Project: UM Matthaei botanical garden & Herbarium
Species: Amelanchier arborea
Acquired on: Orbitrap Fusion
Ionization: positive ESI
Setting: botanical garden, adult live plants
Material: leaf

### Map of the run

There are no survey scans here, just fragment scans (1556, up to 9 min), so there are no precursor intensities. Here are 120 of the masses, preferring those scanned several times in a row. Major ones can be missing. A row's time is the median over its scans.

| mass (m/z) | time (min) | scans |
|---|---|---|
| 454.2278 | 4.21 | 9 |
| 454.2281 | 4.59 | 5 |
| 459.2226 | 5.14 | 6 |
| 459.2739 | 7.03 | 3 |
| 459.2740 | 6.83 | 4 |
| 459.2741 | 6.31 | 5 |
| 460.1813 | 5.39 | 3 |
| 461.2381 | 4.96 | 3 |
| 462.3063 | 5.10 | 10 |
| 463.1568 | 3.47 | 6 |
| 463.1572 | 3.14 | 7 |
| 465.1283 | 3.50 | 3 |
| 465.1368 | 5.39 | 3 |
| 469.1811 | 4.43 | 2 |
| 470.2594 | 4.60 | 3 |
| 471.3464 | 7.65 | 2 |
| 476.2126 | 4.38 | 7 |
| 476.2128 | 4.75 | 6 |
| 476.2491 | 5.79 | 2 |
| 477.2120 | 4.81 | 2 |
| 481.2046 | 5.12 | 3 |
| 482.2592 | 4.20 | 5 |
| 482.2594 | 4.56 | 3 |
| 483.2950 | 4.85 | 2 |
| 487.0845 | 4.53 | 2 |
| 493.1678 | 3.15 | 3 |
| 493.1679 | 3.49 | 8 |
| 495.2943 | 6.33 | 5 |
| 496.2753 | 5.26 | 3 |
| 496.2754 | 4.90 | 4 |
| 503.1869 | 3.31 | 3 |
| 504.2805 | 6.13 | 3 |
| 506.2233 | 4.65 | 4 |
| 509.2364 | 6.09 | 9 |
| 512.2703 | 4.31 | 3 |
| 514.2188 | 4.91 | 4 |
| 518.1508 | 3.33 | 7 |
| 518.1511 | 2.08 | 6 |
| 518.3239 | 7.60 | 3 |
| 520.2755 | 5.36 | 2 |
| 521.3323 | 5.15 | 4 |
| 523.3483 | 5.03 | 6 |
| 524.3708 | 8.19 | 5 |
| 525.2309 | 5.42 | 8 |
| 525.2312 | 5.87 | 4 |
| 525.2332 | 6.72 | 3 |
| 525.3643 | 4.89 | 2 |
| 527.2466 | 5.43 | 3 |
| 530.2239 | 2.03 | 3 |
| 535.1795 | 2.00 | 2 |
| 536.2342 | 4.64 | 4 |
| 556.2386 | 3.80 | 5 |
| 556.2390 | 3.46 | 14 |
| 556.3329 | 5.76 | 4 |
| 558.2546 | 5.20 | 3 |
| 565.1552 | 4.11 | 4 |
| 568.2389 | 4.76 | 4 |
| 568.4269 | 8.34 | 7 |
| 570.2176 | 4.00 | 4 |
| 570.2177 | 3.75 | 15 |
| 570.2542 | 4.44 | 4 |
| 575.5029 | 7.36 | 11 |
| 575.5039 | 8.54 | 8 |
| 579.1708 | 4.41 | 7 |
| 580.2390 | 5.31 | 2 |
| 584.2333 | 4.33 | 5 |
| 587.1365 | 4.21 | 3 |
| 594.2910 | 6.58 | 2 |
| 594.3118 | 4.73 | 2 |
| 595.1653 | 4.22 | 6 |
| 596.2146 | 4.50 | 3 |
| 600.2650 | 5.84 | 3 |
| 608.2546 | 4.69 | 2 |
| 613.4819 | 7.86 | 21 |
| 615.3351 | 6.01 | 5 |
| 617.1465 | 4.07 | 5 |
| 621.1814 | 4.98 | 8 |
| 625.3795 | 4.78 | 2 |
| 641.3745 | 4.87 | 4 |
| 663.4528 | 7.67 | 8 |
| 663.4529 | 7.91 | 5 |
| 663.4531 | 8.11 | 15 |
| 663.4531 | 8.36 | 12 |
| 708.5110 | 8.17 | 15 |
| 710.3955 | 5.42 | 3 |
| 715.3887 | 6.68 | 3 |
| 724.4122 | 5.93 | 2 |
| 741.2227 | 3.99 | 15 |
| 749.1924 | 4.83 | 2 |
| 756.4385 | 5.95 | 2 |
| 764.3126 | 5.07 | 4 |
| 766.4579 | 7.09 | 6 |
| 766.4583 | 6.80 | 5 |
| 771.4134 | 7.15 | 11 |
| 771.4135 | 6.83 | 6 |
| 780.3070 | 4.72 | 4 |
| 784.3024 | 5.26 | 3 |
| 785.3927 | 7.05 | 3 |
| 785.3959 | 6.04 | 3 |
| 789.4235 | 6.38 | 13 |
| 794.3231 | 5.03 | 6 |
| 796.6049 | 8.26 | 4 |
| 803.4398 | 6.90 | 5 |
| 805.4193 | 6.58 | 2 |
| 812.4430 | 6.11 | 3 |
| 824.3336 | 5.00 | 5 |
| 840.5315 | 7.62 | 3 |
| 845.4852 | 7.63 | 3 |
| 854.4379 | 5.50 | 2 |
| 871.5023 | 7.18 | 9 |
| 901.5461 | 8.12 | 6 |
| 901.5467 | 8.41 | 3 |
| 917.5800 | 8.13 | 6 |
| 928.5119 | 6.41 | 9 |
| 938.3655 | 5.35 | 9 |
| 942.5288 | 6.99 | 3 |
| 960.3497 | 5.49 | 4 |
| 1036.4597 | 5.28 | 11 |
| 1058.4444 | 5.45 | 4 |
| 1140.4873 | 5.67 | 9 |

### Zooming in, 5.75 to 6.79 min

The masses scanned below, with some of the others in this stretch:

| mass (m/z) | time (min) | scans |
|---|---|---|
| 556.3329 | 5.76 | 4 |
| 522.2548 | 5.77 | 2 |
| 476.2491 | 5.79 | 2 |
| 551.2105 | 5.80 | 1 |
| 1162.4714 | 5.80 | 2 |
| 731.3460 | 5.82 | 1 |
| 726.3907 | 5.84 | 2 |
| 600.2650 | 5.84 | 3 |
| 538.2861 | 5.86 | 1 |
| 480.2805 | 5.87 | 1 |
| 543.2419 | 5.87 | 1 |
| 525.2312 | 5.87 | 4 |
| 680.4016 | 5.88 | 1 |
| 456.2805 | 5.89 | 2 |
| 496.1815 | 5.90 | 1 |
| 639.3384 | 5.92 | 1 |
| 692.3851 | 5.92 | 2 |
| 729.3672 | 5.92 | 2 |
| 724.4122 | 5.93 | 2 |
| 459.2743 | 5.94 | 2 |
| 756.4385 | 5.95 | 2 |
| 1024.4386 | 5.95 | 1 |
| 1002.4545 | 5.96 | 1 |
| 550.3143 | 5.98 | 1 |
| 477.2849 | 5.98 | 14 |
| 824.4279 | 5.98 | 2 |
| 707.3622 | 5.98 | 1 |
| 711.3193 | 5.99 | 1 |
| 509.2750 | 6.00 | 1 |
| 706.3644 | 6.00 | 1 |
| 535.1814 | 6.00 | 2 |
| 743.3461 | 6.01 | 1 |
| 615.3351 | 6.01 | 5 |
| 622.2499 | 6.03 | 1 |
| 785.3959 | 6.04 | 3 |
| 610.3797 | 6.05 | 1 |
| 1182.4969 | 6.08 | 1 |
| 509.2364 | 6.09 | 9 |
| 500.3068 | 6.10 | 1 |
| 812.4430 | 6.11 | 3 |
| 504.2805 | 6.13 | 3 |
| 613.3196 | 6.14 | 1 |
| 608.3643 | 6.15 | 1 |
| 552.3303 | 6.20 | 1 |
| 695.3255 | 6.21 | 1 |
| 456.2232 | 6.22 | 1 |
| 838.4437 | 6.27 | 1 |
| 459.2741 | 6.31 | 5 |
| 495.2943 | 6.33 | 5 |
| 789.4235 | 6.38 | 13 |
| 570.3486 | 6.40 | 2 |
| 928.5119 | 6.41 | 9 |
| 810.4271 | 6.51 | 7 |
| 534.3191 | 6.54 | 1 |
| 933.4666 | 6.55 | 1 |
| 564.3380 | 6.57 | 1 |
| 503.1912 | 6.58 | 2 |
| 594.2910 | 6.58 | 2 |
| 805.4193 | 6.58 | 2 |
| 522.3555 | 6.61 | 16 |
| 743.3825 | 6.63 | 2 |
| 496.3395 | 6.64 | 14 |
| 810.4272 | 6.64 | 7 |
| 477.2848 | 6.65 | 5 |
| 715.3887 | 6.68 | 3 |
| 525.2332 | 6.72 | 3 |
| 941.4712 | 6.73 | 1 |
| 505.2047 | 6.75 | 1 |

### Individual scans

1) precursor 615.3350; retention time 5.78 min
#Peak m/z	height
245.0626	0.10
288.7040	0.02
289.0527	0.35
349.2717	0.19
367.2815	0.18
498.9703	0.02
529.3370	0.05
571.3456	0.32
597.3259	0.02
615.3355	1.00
Likely formula C29H52O12 ([M+Na]+, ion C29H52NaO12+). Estimated probability 0.91.
Fragment ions:
- 615.3355: C29H52NaO12+ precursor
- 597.3259: C29H50NaO11+ loss of H2O
- 571.3456: C28H52NaO10+ loss of CO2
- 529.3370: C28H49O9+ loss of CH3NaO3
- 367.2815: C20H40NaO4+
- 349.2717: C20H38NaO3+
- 289.0527: C9H14NaO9+
- 245.0626: C8H14NaO7+

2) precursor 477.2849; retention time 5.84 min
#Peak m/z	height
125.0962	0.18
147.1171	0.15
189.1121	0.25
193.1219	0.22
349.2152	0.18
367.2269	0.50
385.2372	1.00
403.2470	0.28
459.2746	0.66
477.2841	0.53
The ion is C27H41O7+. Estimated probability 0.99.
Fragment ions:
- 477.2841: C27H41O7+ precursor
- 459.2746: C27H39O6+ loss of H2O
- 403.2470: C24H35O5+ loss of C3H6O2
- 385.2372: C24H33O4+ loss of C3H8O3
- 367.2269: C24H31O3+
- 349.2152: C24H29O2+
- 193.1219: C12H17O2+
- 189.1121: C9H17O4+
- 147.1171: C11H15+
- 125.0962: C8H13O+

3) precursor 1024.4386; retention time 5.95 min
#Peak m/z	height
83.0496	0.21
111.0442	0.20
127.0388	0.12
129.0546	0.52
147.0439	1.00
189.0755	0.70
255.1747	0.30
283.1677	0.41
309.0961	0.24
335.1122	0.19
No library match. Formula: undetermined. Fragments with one fitting formula: 129.0546 C6H9O3+, 127.0388 C6H7O3+, 111.0442 C6H7O2+, 83.0496 C5H7O+.

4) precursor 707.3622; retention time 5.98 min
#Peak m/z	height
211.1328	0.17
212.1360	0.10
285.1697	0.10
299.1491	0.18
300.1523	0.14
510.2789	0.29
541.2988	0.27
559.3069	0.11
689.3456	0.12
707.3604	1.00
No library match. Formula: undetermined.

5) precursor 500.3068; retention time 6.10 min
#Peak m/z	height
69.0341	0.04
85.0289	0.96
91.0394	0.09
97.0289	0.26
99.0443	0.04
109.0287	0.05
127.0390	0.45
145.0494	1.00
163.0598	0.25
Likely formula C22H42O11 ([M+NH4]+, ion C22H46NO11+). Estimated probability 0.99.
Chance of each structure for C22H42O11 [M+NH4]+:
- decyl beta-maltopyranoside, CCCCCCCCCCOC1OC(CO)C(OC2OC(CO)C(O)C(O)C2O)C(O)C1O: 0.10
- CCCCCCCCCCOC1OC(CO)C(O)C(O)C1OC1OC(CO)C(O)C(O)C1O: 0.07
- not listed: 0.83
Fragment ions:
- 163.0598: C6H11O5+
- 145.0494: C6H9O4+
- 127.0390: C6H7O3+
- 109.0287: C6H5O2+
- 97.0289: C5H5O2+
- 91.0394: C3H7O3+
- 85.0289: C4H5O2+
- 69.0341: C4H5O+

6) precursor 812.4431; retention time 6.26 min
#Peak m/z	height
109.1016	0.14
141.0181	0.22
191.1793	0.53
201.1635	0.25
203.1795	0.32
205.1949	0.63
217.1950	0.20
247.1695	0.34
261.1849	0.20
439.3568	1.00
Likely formula C41H62O15 ([M+NH4]+, ion C41H66NO15+). Estimated probability 0.94. Class: Prenol lipids.
Chance of each structure for C41H62O15 [M+NH4]+:
- Betavulgaroside IV, CC1(C)CCC2(C(=O)O)CCC3(C)C(=CCC4C5(C)CCC(OC6OC(C(=O)O)C(O)C(OC(OCC(=O)O)C(O)C(=O)O)C6O)C(C)(C)C5CCC43C)C2C1: 0.43
- CC1C(OC2OC(C(=O)O)C(O)C(O)C2OC2OC(C(=O)O)C(O)C(O)C2O)CCC2(C)C1CCC1(C)C2CC=C2C3CC(C)(C(=O)O)CCC3(C)CCC21C: 0.07
- not listed: 0.50
Fragment ions:
- 439.3568: C30H47O2+
- 261.1849: C17H25O2+
- 247.1695: C16H23O2+
- 217.1950: C16H25+
- 205.1949: C15H25+
- 203.1795: C15H23+
- 201.1635: C15H21+
- 191.1793: C14H23+
- 141.0181: C6H5O4+
- 109.1016: C8H13+

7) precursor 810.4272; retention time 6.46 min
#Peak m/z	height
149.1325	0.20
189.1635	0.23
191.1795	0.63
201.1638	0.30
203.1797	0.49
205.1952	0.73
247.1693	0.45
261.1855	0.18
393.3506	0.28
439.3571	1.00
Likely formula C41H60O15 ([M+NH4]+, ion C41H64NO15+). Estimated probability 0.70.
Chance of each structure for C41H60O15 [M+NH4]+:
- Betavulgaroside II, CC1(C)CCC2(C(=O)O)CCC3(C)C(=CCC4C5(C)CCC(OC6OC(C(=O)O)C7OC(O)(C(=O)O)C(OCC(=O)O)OC7C6O)C(C)(C)C5CCC43C)C2C1: 0.19
- CC1(C)CCC2(C(=O)OC3OC(C(=O)O)C(O)C(O)C3O)CCC3(C)C(=CCC4C5(C)CCC(OC6OC(C(=O)O)C(=O)OC6O)C(C)(C)C5CCC43C)C2C1 (in silico): 0.04
- not listed: 0.77
Fragment ions:
- 439.3571: C30H47O2+
- 393.3506: C29H45+
- 261.1855: C17H25O2+
- 247.1693: C16H23O2+
- 205.1952: C15H25+
- 203.1797: C15H23+
- 201.1638: C15H21+
- 191.1795: C14H23+
- 189.1635: C14H21+
- 149.1325: C11H17+

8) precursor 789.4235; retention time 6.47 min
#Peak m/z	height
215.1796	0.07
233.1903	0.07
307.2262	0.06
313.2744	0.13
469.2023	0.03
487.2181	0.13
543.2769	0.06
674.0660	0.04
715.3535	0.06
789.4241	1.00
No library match. Formula: undetermined.

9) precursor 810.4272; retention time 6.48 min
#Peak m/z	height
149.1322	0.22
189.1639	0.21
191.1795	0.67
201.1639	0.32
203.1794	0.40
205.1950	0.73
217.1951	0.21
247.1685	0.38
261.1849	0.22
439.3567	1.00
Best ion formula, uncertain: C41H64NO15+. Estimated probability 0.62.
Chance of each structure for C41H60O15 [M+NH4]+:
- Betavulgaroside II, CC1(C)CCC2(C(=O)O)CCC3(C)C(=CCC4C5(C)CCC(OC6OC(C(=O)O)C7OC(O)(C(=O)O)C(OCC(=O)O)OC7C6O)C(C)(C)C5CCC43C)C2C1: 0.19
- CC1(C)CCC2(C(=O)OC3OC(C(=O)O)C(O)C(O)C3O)CCC3(C)C(=CCC4C5(C)CCC(OC6OC(C(=O)O)C(=O)OC6O)C(C)(C)C5CCC43C)C2C1 (in silico): 0.03
- not listed: 0.78
Fragment ions:
- 439.3567: C30H47O2+
- 261.1849: C17H25O2+
- 247.1685: C16H23O2+
- 217.1951: C16H25+
- 205.1950: C15H25+
- 203.1794: C15H23+
- 201.1639: C15H21+
- 191.1795: C14H23+
- 189.1639: C14H21+
- 149.1322: C11H17+

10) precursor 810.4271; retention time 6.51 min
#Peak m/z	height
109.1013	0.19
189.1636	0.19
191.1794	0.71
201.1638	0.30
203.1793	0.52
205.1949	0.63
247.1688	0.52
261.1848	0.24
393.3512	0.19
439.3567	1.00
Best ion formula, uncertain: C41H64NO15+. Estimated probability 0.70.
Chance of each structure for C41H60O15 [M+NH4]+:
- Betavulgaroside II, CC1(C)CCC2(C(=O)O)CCC3(C)C(=CCC4C5(C)CCC(OC6OC(C(=O)O)C7OC(O)(C(=O)O)C(OCC(=O)O)OC7C6O)C(C)(C)C5CCC43C)C2C1: 0.19
- CC1(C)CCC2(C(=O)OC3OC(C(=O)O)C(O)C(O)C3O)CCC3(C)C(=CCC4C5(C)CCC(OC6OC(C(=O)O)C(=O)OC6O)C(C)(C)C5CCC43C)C2C1 (in silico): 0.04
- not listed: 0.77
Fragment ions:
- 439.3567: C30H47O2+
- 393.3512: C29H45+
- 261.1848: C17H25O2+
- 247.1688: C16H23O2+
- 205.1949: C15H25+
- 203.1793: C15H23+
- 201.1638: C15H21+
- 191.1794: C14H23+
- 189.1636: C14H21+
- 109.1013: C8H13+

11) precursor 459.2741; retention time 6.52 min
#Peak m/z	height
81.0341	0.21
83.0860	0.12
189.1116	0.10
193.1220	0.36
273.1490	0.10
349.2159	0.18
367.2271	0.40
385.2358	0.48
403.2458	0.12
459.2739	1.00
The ion is C27H39O6+. Estimated probability 0.96.
Fragment ions:
- 459.2739: C27H39O6+ precursor
- 367.2271: C24H31O3+ loss of C3H8O3
- 349.2159: C24H29O2+
- 273.1490: C17H21O3+
- 193.1220: C12H17O2+
- 189.1116: C9H17O4+
- 83.0860: C6H11+
- 81.0341: C5H5O+

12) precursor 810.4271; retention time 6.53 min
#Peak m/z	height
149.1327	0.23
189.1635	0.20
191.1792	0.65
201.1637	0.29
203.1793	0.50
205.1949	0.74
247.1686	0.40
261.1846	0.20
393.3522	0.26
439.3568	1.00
Best ion formula, uncertain: C41H64NO15+. Estimated probability 0.62.
Chance of each structure for C41H60O15 [M+NH4]+:
- Betavulgaroside II, CC1(C)CCC2(C(=O)O)CCC3(C)C(=CCC4C5(C)CCC(OC6OC(C(=O)O)C7OC(O)(C(=O)O)C(OCC(=O)O)OC7C6O)C(C)(C)C5CCC43C)C2C1: 0.19
- CC1(C)CCC2(C(=O)OC3OC(C(=O)O)C(O)C(O)C3O)CCC3(C)C(=CCC4C5(C)CCC(OC6OC(C(=O)O)C(=O)OC6O)C(C)(C)C5CCC43C)C2C1 (in silico): 0.03
- not listed: 0.78
Fragment ions:
- 439.3568: C30H47O2+
- 393.3522: C29H45+
- 261.1846: C17H25O2+
- 247.1686: C16H23O2+
- 205.1949: C15H25+
- 203.1793: C15H23+
- 201.1637: C15H21+
- 191.1792: C14H23+
- 189.1635: C14H21+
- 149.1327: C11H17+

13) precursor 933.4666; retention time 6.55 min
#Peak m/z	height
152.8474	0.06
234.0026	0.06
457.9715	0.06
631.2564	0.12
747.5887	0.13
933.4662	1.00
Best ion formula, uncertain: C45H73O20+. Another ion of the same compound would help confirm this.

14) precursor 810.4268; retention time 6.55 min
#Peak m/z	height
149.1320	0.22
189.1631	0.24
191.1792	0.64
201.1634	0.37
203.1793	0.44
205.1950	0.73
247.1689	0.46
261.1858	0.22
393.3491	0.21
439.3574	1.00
Best ion formula, uncertain: C41H64NO15+. Estimated probability 0.62.
Chance of each structure for C41H60O15 [M+NH4]+:
- Betavulgaroside II, CC1(C)CCC2(C(=O)O)CCC3(C)C(=CCC4C5(C)CCC(OC6OC(C(=O)O)C7OC(O)(C(=O)O)C(OCC(=O)O)OC7C6O)C(C)(C)C5CCC43C)C2C1: 0.19
- CC1(C)CCC2(C(=O)OC3OC(C(=O)O)C(O)C(O)C3O)CCC3(C)C(=CCC4C5(C)CCC(OC6OC(C(=O)O)C(=O)OC6O)C(C)(C)C5CCC43C)C2C1 (in silico): 0.03
- not listed: 0.78
Fragment ions:
- 439.3574: C30H47O2+
- 261.1858: C17H25O2+
- 247.1689: C16H23O2+
- 205.1950: C15H25+
- 203.1793: C15H23+
- 201.1634: C15H21+
- 191.1792: C14H23+
- 189.1631: C14H21+
- 149.1320: C11H17+

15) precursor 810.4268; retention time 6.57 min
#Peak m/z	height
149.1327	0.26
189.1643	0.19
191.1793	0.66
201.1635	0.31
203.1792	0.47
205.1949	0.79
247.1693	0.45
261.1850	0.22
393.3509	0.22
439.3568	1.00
Best ion formula, uncertain: C41H64NO15+. Estimated probability 0.70.
Chance of each structure for C41H60O15 [M+NH4]+:
- Betavulgaroside II, CC1(C)CCC2(C(=O)O)CCC3(C)C(=CCC4C5(C)CCC(OC6OC(C(=O)O)C7OC(O)(C(=O)O)C(OCC(=O)O)OC7C6O)C(C)(C)C5CCC43C)C2C1: 0.19
- CC1(C)CCC2(C(=O)OC3OC(C(=O)O)C(O)C(O)C3O)CCC3(C)C(=CCC4C5(C)CCC(OC6OC(C(=O)O)C(=O)OC6O)C(C)(C)C5CCC43C)C2C1 (in silico): 0.04
- not listed: 0.77
Fragment ions:
- 439.3568: C30H47O2+
- 393.3509: C29H45+
- 261.1850: C17H25O2+
- 247.1693: C16H23O2+
- 205.1949: C15H25+
- 203.1792: C15H23+
- 201.1635: C15H21+
- 191.1793: C14H23+
- 189.1643: C14H21+
- 149.1327: C11H17+

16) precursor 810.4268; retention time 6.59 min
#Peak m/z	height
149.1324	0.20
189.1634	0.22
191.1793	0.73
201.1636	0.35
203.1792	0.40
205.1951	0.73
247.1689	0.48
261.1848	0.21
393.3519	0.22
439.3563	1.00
Best ion formula, uncertain: C41H64NO15+. Estimated probability 0.62.
Chance of each structure for C41H60O15 [M+NH4]+:
- Betavulgaroside II, CC1(C)CCC2(C(=O)O)CCC3(C)C(=CCC4C5(C)CCC(OC6OC(C(=O)O)C7OC(O)(C(=O)O)C(OCC(=O)O)OC7C6O)C(C)(C)C5CCC43C)C2C1: 0.19
- CC1(C)CCC2(C(=O)OC3OC(C(=O)O)C(O)C(O)C3O)CCC3(C)C(=CCC4C5(C)CCC(OC6OC(C(=O)O)C(=O)OC6O)C(C)(C)C5CCC43C)C2C1 (in silico): 0.03
- not listed: 0.78
Fragment ions:
- 439.3563: C30H47O2+
- 393.3519: C29H45+
- 261.1848: C17H25O2+
- 247.1689: C16H23O2+
- 205.1951: C15H25+
- 203.1792: C15H23+
- 201.1636: C15H21+
- 191.1793: C14H23+
- 189.1634: C14H21+
- 149.1324: C11H17+

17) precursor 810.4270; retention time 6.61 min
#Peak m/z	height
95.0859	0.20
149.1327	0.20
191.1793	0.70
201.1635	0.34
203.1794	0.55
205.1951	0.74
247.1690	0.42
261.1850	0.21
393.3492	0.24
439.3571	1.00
Best ion formula, uncertain: C41H64NO15+. Estimated probability 0.62.
Chance of each structure for C41H60O15 [M+NH4]+:
- Betavulgaroside II, CC1(C)CCC2(C(=O)O)CCC3(C)C(=CCC4C5(C)CCC(OC6OC(C(=O)O)C7OC(O)(C(=O)O)C(OCC(=O)O)OC7C6O)C(C)(C)C5CCC43C)C2C1: 0.19
- CC1(C)CCC2(C(=O)OC3OC(C(=O)O)C(O)C(O)C3O)CCC3(C)C(=CCC4C5(C)CCC(OC6OC(C(=O)O)C(=O)OC6O)C(C)(C)C5CCC43C)C2C1 (in silico): 0.03
- not listed: 0.78
Fragment ions:
- 439.3571: C30H47O2+
- 261.1850: C17H25O2+
- 247.1690: C16H23O2+
- 205.1951: C15H25+
- 203.1794: C15H23+
- 201.1635: C15H21+
- 191.1793: C14H23+
- 149.1327: C11H17+
- 95.0859: C7H11+

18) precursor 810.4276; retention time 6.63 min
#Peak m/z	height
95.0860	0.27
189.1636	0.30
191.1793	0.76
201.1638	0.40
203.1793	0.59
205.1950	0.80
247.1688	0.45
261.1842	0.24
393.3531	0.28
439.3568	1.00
Likely formula C41H60O15 ([M+NH4]+, ion C41H64NO15+). Estimated probability 0.70.
Chance of each structure for C41H60O15 [M+NH4]+:
- Betavulgaroside II, CC1(C)CCC2(C(=O)O)CCC3(C)C(=CCC4C5(C)CCC(OC6OC(C(=O)O)C7OC(O)(C(=O)O)C(OCC(=O)O)OC7C6O)C(C)(C)C5CCC43C)C2C1: 0.19
- CC1(C)CCC2(C(=O)OC3OC(C(=O)O)C(O)C(O)C3O)CCC3(C)C(=CCC4C5(C)CCC(OC6OC(C(=O)O)C(=O)OC6O)C(C)(C)C5CCC43C)C2C1 (in silico): 0.04
- not listed: 0.77
Fragment ions:
- 439.3568: C30H47O2+
- 393.3531: C29H45+
- 261.1842: C17H25O2+
- 247.1688: C16H23O2+
- 205.1950: C15H25+
- 203.1793: C15H23+
- 201.1638: C15H21+
- 191.1793: C14H23+
- 189.1636: C14H21+
- 95.0860: C7H11+

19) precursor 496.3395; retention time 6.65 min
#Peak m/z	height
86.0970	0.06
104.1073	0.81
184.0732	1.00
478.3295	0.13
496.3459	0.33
Fragments are those of a lysophosphatidylcholine. Mass fits LPC 16:0, C24H50NO7P, as [M+H]+. Branching and the place of the chain on the backbone are not determined.
Fragment ions:
- 478.3295: C24H49NO6P+ loss of H2O
- 184.0732: C5H15NO4P+
- 104.1073: C5H14NO+
- 86.0970: C5H12N+

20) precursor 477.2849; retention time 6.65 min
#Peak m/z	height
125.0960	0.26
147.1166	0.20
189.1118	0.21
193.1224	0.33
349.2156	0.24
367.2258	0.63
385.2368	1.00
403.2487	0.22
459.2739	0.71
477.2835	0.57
The ion is C27H41O7+. Estimated probability 0.99.
Fragment ions:
- 477.2835: C27H41O7+ precursor
- 459.2739: C27H39O6+ loss of H2O
- 403.2487: C24H35O5+ loss of C3H6O2
- 385.2368: C24H33O4+ loss of C3H8O3
- 367.2258: C24H31O3+
- 349.2156: C24H29O2+
- 193.1224: C12H17O2+
- 189.1118: C9H17O4+
- 147.1166: C11H15+
- 125.0960: C8H13O+

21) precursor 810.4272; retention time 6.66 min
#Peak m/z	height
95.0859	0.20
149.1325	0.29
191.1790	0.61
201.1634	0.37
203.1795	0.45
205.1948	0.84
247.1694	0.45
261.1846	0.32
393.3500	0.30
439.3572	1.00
Likely formula C41H60O15 ([M+NH4]+, ion C41H64NO15+). Estimated probability 0.70.
Chance of each structure for C41H60O15 [M+NH4]+:
- Betavulgaroside II, CC1(C)CCC2(C(=O)O)CCC3(C)C(=CCC4C5(C)CCC(OC6OC(C(=O)O)C7OC(O)(C(=O)O)C(OCC(=O)O)OC7C6O)C(C)(C)C5CCC43C)C2C1: 0.19
- CC1(C)CCC2(C(=O)OC3OC(C(=O)O)C(O)C(O)C3O)CCC3(C)C(=CCC4C5(C)CCC(OC6OC(C(=O)O)C(=O)OC6O)C(C)(C)C5CCC43C)C2C1 (in silico): 0.04
- not listed: 0.77
Fragment ions:
- 439.3572: C30H47O2+
- 261.1846: C17H25O2+
- 247.1694: C16H23O2+
- 205.1948: C15H25+
- 203.1795: C15H23+
- 201.1634: C15H21+
- 191.1790: C14H23+
- 149.1325: C11H17+
- 95.0859: C7H11+

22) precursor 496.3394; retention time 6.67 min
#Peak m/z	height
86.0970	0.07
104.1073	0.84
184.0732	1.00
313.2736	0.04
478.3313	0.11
Fragments are those of a lysophosphatidylcholine. Mass fits LPC 16:0, C24H50NO7P, as [M+H]+.
Fragment ions:
- 184.0732: C5H15NO4P+
- 104.1073: C5H14NO+
- 86.0970: C5H12N+

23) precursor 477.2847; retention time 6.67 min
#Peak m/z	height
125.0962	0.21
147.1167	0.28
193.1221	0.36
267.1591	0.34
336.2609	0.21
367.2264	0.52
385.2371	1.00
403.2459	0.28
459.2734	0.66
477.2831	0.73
The ion is C27H41O7+. Estimated probability 0.99.
Fragment ions:
- 477.2831: C27H41O7+ precursor
- 459.2734: C27H39O6+ loss of H2O
- 385.2371: C24H33O4+ loss of C3H8O3
- 367.2264: C24H31O3+
- 267.1591: C15H23O4+
- 193.1221: C12H17O2+
- 147.1167: C11H15+
- 125.0962: C8H13O+

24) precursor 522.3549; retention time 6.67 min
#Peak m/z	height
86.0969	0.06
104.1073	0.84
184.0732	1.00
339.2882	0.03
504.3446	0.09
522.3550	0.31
[M+H]+ of LPC 18:1, C26H52NO7P (rule-based lipid annotation).
Fragment ions:
- 522.3550: C26H53NO7P+ precursor
- 504.3446: C26H51NO6P+ loss of H2O
- 184.0732: C5H15NO4P+
- 104.1073: C5H14NO+
- 86.0969: C5H12N+

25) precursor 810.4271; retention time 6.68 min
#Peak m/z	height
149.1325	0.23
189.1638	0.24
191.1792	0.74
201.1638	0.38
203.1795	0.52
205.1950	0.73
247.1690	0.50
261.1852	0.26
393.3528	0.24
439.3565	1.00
Best ion formula, uncertain: C41H64NO15+. Estimated probability 0.62.
Chance of each structure for C41H60O15 [M+NH4]+:
- Betavulgaroside II, CC1(C)CCC2(C(=O)O)CCC3(C)C(=CCC4C5(C)CCC(OC6OC(C(=O)O)C7OC(O)(C(=O)O)C(OCC(=O)O)OC7C6O)C(C)(C)C5CCC43C)C2C1: 0.19
- CC1(C)CCC2(C(=O)OC3OC(C(=O)O)C(O)C(O)C3O)CCC3(C)C(=CCC4C5(C)CCC(OC6OC(C(=O)O)C(=O)OC6O)C(C)(C)C5CCC43C)C2C1 (in silico): 0.03
- not listed: 0.78
Fragment ions:
- 439.3565: C30H47O2+
- 393.3528: C29H45+
- 261.1852: C17H25O2+
- 247.1690: C16H23O2+
- 205.1950: C15H25+
- 203.1795: C15H23+
- 201.1638: C15H21+
- 191.1792: C14H23+
- 189.1638: C14H21+
- 149.1325: C11H17+

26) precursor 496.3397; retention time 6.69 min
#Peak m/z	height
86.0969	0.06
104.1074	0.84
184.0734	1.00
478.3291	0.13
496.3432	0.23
Lipid: LPC 16:0 (C24H50NO7P, [M+H]+). The spectrum gives chain length, not branching or attachment site.
Fragment ions:
- 496.3432: C24H51NO7P+ precursor
- 478.3291: C24H49NO6P+ loss of H2O
- 184.0734: C5H15NO4P+
- 104.1074: C5H14NO+
- 86.0969: C5H12N+

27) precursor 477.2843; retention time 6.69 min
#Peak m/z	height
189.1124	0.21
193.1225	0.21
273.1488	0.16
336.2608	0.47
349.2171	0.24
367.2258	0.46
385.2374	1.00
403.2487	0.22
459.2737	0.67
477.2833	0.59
The ion is C27H41O7+. Estimated probability 0.99.
Fragment ions:
- 477.2833: C27H41O7+ precursor
- 459.2737: C27H39O6+ loss of H2O
- 403.2487: C24H35O5+ loss of C3H6O2
- 385.2374: C24H33O4+ loss of C3H8O3
- 367.2258: C24H31O3+
- 349.2171: C24H29O2+
- 273.1488: C17H21O3+
- 193.1225: C12H17O2+
- 189.1124: C9H17O4+

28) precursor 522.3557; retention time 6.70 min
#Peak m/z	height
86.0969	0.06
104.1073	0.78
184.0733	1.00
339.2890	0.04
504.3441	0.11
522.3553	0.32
lysophosphatidylcholine; LPC 18:1; C26H52NO7P; [M+H]+.
Fragment ions:
- 522.3553: C26H53NO7P+ precursor
- 504.3441: C26H51NO6P+ loss of H2O
- 184.0733: C5H15NO4P+
- 104.1073: C5H14NO+
- 86.0969: C5H12N+

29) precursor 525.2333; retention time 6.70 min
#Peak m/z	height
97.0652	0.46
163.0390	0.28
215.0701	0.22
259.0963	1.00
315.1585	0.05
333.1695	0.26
Formula C26H36O11 ([M+H]+), rings plus double bonds: 9. No structure assigned.
Fragment ions:
- 333.1695: C19H25O5+
- 315.1585: C19H23O4+
- 259.0963: C15H15O4+
- 215.0701: C13H11O3+
- 163.0390: C9H7O3+
- 97.0652: C6H9O+

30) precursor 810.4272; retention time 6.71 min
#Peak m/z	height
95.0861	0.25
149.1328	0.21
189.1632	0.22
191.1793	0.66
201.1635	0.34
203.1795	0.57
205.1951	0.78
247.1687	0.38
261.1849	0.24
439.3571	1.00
Likely formula C41H60O15 ([M+NH4]+, ion C41H64NO15+). Estimated probability 0.70.
Chance of each structure for C41H60O15 [M+NH4]+:
- Betavulgaroside II, CC1(C)CCC2(C(=O)O)CCC3(C)C(=CCC4C5(C)CCC(OC6OC(C(=O)O)C7OC(O)(C(=O)O)C(OCC(=O)O)OC7C6O)C(C)(C)C5CCC43C)C2C1: 0.19
- CC1(C)CCC2(C(=O)OC3OC(C(=O)O)C(O)C(O)C3O)CCC3(C)C(=CCC4C5(C)CCC(OC6OC(C(=O)O)C(=O)OC6O)C(C)(C)C5CCC43C)C2C1 (in silico): 0.04
- not listed: 0.77
Fragment ions:
- 439.3571: C30H47O2+
- 261.1849: C17H25O2+
- 247.1687: C16H23O2+
- 205.1951: C15H25+
- 203.1795: C15H23+
- 201.1635: C15H21+
- 191.1793: C14H23+
- 189.1632: C14H21+
- 149.1328: C11H17+
- 95.0861: C7H11+

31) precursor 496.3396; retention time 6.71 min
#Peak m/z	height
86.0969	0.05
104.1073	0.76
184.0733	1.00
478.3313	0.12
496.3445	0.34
Level 3: LPC 16:0 | C24H50NO7P | [M+H]+.
Fragment ions:
- 496.3445: C24H51NO7P+ precursor
- 184.0733: C5H15NO4P+
- 104.1073: C5H14NO+
- 86.0969: C5H12N+

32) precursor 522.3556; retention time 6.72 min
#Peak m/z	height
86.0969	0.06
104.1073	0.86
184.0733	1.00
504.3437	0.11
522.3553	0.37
Lipid: LPC 18:1 (C26H52NO7P, [M+H]+).
Fragment ions:
- 522.3553: C26H53NO7P+ precursor
- 504.3437: C26H51NO6P+ loss of H2O
- 184.0733: C5H15NO4P+
- 104.1073: C5H14NO+
- 86.0969: C5H12N+

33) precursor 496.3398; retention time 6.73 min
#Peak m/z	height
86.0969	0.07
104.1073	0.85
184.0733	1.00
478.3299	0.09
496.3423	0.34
lysophosphatidylcholine; LPC 16:0; C24H50NO7P; [M+H]+. Branching and the place of the chain on the backbone are not determined.
Fragment ions:
- 496.3423: C24H51NO7P+ precursor
- 478.3299: C24H49NO6P+ loss of H2O
- 184.0733: C5H15NO4P+
- 104.1073: C5H14NO+
- 86.0969: C5H12N+

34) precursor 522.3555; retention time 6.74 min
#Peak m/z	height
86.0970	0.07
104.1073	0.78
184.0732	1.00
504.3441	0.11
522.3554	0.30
lysophosphatidylcholine; LPC 18:1; C26H52NO7P; [M+H]+.
Fragment ions:
- 522.3554: C26H53NO7P+ precursor
- 504.3441: C26H51NO6P+ loss of H2O
- 184.0732: C5H15NO4P+
- 104.1073: C5H14NO+
- 86.0970: C5H12N+

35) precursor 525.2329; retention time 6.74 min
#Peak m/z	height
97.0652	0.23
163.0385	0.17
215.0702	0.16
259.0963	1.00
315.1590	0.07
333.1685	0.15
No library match. Candidate ion formulas, none certain: C23H39N2NaO8P+ 0.13. Fragments with one fitting formula: 97.0652 C6H9O+.

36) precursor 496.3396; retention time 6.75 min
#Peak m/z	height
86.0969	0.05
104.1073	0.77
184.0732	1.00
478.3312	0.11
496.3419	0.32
Lipid: LPC 16:0 (C24H50NO7P, [M+H]+). Branching and the place of the chain on the backbone are not determined.
Fragment ions:
- 496.3419: C24H51NO7P+ precursor
- 184.0732: C5H15NO4P+
- 104.1073: C5H14NO+
- 86.0969: C5H12N+

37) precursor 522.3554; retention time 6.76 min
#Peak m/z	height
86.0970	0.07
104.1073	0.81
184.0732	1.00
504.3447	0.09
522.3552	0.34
[M+H]+ of LPC 18:1, C26H52NO7P (rule-based lipid annotation). The chain is known only by its carbons and double bonds.
Fragment ions:
- 522.3552: C26H53NO7P+ precursor
- 504.3447: C26H51NO6P+ loss of H2O
- 184.0732: C5H15NO4P+
- 104.1073: C5H14NO+
- 86.0970: C5H12N+

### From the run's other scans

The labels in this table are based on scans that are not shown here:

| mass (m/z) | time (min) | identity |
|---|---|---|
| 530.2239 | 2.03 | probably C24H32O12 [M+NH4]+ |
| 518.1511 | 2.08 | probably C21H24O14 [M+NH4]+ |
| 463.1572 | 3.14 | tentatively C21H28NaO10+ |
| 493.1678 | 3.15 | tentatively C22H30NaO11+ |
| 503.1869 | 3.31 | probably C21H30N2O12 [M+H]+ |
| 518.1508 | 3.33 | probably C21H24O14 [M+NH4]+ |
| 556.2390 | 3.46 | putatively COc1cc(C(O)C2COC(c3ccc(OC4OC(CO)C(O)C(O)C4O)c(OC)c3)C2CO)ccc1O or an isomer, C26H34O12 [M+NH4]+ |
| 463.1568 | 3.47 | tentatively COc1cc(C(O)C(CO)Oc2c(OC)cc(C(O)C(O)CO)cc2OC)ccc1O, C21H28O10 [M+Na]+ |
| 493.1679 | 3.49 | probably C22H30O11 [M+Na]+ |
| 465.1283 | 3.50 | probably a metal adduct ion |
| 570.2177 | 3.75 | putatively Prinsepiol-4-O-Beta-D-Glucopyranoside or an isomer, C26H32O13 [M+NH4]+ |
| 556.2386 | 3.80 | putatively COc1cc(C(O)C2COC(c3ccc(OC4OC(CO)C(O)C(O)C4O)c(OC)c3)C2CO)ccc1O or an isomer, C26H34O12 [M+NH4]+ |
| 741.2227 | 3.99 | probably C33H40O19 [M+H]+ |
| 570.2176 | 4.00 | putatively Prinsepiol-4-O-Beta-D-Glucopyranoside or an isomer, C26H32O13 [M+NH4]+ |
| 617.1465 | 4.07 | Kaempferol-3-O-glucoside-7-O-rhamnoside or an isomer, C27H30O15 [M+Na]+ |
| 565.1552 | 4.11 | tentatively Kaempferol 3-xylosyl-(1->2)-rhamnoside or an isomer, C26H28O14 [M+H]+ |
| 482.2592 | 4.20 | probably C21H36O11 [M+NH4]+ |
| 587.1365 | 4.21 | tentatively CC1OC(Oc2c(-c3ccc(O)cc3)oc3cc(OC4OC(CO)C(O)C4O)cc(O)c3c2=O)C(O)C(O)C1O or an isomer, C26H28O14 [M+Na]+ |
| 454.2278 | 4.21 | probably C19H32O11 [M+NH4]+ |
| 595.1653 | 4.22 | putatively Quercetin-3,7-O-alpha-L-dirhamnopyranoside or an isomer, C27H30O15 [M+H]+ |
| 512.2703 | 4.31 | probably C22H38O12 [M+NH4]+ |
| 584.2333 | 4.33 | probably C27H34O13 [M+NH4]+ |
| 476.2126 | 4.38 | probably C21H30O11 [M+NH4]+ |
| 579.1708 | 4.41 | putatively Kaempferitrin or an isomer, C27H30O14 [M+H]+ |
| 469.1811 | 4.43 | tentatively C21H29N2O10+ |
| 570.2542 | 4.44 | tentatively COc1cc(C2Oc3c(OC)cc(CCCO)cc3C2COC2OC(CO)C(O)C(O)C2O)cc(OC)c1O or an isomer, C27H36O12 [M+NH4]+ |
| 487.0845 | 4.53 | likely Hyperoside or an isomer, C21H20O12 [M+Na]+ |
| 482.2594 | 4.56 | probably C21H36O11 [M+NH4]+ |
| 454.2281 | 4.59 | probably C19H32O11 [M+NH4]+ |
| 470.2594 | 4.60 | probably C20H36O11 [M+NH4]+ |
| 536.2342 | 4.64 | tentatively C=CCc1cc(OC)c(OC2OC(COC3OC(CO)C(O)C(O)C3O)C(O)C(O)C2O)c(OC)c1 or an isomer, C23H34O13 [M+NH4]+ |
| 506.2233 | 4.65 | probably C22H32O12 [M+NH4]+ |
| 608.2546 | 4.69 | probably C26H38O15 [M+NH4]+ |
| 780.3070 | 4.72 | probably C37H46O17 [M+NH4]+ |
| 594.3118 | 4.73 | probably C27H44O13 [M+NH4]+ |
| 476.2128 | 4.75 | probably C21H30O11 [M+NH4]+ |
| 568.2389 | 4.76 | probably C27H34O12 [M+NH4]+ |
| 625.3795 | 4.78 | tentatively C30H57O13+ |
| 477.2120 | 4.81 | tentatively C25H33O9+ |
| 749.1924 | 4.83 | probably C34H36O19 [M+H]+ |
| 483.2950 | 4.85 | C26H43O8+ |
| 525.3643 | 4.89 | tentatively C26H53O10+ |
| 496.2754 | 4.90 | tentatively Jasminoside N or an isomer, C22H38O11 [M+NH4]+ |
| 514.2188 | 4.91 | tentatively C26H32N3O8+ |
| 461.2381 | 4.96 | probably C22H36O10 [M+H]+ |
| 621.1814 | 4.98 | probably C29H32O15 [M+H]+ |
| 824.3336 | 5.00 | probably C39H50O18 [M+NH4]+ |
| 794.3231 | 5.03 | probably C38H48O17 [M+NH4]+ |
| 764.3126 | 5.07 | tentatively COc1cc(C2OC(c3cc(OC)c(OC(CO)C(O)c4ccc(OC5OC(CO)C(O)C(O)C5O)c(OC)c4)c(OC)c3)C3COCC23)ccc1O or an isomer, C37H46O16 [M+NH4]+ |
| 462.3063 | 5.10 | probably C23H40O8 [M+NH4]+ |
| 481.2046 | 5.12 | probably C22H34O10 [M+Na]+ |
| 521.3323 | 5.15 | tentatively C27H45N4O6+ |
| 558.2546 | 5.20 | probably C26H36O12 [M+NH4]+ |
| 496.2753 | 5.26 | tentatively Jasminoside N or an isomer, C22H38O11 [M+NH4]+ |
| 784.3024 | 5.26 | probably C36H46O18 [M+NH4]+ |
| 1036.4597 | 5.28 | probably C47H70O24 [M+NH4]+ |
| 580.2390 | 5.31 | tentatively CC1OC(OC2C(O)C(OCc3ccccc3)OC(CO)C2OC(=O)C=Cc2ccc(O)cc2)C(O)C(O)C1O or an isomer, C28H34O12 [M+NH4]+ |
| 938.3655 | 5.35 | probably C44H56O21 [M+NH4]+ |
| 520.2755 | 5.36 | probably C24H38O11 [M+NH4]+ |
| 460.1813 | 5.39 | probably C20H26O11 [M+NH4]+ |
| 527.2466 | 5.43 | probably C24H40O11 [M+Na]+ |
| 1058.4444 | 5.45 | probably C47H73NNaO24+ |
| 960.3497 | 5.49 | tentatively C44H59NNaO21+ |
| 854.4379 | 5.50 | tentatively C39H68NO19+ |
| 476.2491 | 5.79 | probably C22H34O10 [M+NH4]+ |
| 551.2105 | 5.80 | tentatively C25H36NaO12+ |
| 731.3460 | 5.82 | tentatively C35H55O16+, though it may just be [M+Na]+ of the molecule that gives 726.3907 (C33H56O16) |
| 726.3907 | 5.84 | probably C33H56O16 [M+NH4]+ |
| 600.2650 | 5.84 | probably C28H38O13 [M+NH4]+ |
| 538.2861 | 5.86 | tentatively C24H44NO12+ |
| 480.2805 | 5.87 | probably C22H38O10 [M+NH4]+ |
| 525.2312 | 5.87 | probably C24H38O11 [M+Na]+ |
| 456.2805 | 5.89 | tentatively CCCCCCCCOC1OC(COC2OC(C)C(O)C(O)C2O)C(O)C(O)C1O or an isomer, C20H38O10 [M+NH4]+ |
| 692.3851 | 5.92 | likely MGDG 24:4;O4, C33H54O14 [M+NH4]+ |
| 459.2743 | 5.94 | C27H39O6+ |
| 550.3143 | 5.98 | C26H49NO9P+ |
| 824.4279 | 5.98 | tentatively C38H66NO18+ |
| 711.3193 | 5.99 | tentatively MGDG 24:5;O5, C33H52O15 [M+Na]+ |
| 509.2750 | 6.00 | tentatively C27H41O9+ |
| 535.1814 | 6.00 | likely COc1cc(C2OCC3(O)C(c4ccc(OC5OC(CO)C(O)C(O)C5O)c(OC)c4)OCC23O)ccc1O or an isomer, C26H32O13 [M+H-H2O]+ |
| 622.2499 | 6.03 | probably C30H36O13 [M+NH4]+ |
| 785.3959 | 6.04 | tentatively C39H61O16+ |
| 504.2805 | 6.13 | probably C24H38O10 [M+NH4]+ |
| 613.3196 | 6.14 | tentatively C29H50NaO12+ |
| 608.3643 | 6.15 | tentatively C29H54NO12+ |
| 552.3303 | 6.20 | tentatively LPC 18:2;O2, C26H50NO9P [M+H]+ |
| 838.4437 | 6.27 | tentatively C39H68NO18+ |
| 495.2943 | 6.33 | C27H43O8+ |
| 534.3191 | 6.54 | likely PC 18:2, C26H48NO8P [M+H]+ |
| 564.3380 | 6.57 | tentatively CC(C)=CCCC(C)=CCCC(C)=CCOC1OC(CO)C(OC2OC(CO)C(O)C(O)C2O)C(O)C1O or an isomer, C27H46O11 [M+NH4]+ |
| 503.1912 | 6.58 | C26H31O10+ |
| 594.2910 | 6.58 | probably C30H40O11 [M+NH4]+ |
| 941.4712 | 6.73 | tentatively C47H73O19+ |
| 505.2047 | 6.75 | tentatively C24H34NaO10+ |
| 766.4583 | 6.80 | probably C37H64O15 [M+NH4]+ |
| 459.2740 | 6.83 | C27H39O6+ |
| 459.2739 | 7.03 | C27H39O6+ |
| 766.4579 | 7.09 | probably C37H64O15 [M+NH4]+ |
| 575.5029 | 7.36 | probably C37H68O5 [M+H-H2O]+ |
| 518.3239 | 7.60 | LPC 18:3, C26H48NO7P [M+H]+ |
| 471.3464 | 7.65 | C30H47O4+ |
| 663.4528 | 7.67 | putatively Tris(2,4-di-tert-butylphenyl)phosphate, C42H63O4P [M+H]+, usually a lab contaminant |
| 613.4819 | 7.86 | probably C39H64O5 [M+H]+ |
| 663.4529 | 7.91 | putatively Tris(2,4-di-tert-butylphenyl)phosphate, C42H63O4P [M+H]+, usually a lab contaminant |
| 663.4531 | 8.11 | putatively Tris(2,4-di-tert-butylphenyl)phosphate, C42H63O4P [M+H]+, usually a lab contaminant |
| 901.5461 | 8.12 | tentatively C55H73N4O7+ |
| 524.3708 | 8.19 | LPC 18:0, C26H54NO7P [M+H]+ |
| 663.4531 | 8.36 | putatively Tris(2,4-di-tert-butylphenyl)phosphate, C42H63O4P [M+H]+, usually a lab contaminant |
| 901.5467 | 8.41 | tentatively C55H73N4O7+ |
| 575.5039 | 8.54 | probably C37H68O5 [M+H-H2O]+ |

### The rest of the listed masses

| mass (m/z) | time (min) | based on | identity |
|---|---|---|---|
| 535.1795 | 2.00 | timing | probably [M+Na]+ of the molecule that gives 530.2239 (C24H32O12) |
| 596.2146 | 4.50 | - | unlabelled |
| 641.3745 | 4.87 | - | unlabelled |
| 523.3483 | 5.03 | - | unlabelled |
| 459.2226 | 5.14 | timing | probably [M+H]+ of the molecule that gives 481.2046 (C22H34O10) |
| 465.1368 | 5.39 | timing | probably [M+Na]+ of the molecule that gives 460.1813 (C20H26O11) |
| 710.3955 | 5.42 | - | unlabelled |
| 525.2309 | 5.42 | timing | probably [M+Na]+ of the molecule that gives 520.2755 (C24H38O11) |
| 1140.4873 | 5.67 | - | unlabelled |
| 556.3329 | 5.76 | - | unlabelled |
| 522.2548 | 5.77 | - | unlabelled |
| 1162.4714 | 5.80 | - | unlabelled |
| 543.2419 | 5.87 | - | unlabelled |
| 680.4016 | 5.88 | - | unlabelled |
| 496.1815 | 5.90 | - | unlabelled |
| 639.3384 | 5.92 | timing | probably [M+H-2H2O]+ of the molecule that gives 692.3851 (likely MGDG 24:4;O4) |
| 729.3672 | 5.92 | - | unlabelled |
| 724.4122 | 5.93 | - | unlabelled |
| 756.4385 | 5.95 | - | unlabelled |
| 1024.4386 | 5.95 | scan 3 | unlabelled |
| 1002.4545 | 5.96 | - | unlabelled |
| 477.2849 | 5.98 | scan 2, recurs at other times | C27H41O7+ (perhaps background, or a peak's tail) |
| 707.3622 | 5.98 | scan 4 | unlabelled |
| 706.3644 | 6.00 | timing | probably [M+NH4]+ of the molecule that gives 711.3193 (tentatively MGDG 24:5;O5) |
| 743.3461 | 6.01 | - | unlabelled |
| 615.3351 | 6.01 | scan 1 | probably C29H52O12 [M+Na]+ |
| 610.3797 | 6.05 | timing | probably [M+NH4]+ of the molecule that gives 615.3351 (C29H52O12) |
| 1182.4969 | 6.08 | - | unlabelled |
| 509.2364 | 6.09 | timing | probably [M+Na]+ of the molecule that gives 504.2805 (C24H38O10) |
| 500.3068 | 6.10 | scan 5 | probably C22H42O11 [M+NH4]+ |
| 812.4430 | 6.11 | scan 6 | probably C41H62O15 [M+NH4]+ |
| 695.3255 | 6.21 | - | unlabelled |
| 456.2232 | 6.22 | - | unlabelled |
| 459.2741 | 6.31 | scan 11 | C27H39O6+ |
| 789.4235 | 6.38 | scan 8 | unlabelled |
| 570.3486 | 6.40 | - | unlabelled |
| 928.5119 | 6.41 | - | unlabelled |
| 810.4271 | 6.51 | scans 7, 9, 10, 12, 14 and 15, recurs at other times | probably C41H60O15 [M+NH4]+ (perhaps background, or a peak's tail) |
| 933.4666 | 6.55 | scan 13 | tentatively C45H73O20+ |
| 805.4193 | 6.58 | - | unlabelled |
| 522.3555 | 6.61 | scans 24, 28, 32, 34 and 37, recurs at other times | LPC 18:1, C26H52NO7P [M+H]+ (perhaps background, or a peak's tail) |
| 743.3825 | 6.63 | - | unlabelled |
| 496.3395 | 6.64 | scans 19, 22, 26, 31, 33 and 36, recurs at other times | LPC 16:0, C24H50NO7P [M+H]+ (perhaps background, or a peak's tail) |
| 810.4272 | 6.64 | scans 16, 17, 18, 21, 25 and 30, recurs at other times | probably C41H60O15 [M+NH4]+ (perhaps background, or a peak's tail) |
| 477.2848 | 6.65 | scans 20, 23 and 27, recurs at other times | C27H41O7+ (perhaps background, or a peak's tail) |
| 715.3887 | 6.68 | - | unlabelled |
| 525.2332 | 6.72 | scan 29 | probably C26H36O11 [M+H]+ |
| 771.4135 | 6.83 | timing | probably [M+Na]+ of the molecule that gives 766.4583 (C37H64O15) |
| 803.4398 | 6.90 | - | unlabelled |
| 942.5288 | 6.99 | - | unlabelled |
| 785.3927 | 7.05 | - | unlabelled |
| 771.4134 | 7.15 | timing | probably [M+Na]+ of the molecule that gives 766.4579 (C37H64O15) |
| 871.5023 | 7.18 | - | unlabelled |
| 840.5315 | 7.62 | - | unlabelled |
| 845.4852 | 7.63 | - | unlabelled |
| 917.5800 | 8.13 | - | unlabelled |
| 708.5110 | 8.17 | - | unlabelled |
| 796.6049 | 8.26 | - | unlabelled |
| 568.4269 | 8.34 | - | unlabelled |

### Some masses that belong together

- At 2.03 min, 2 masses probably come from one molecule, C24H32O12: 530.2239 [M+NH4]+ and 535.1795 [M+Na]+.
- At 5.12 min, 2 masses probably come from one molecule, C22H34O10: 481.2046 [M+Na]+ and 459.2226 [M+H]+.
- At 5.36 min, 2 masses probably come from one molecule, C24H38O11: 520.2755 [M+NH4]+ and 525.2309 [M+Na]+.
- At 5.39 min, 2 masses probably come from one molecule, C20H26O11: 460.1813 [M+NH4]+ and 465.1368 [M+Na]+.
- At 5.92 min, 2 masses probably come from one molecule, likely MGDG 24:4;O4 (C33H54O14): 692.3851 [M+NH4]+ and 639.3384 [M+H-2H2O]+.
- At 5.99 min, 2 masses probably come from one molecule, tentatively MGDG 24:5;O5 (C33H52O15): 711.3193 [M+Na]+ and 706.3644 [M+NH4]+.
- At 6.01 min, 2 masses probably come from one molecule, C29H52O12: 615.3351 [M+Na]+ and 610.3797 [M+NH4]+.
- At 6.13 min, 2 masses probably come from one molecule, C24H38O10: 504.2805 [M+NH4]+ and 509.2364 [M+Na]+.
- At 6.80 min, 2 masses probably come from one molecule, C37H64O15: 766.4583 [M+NH4]+ and 771.4135 [M+Na]+.
- At 7.09 min, 2 masses probably come from one molecule, C37H64O15: 766.4579 [M+NH4]+ and 771.4134 [M+Na]+.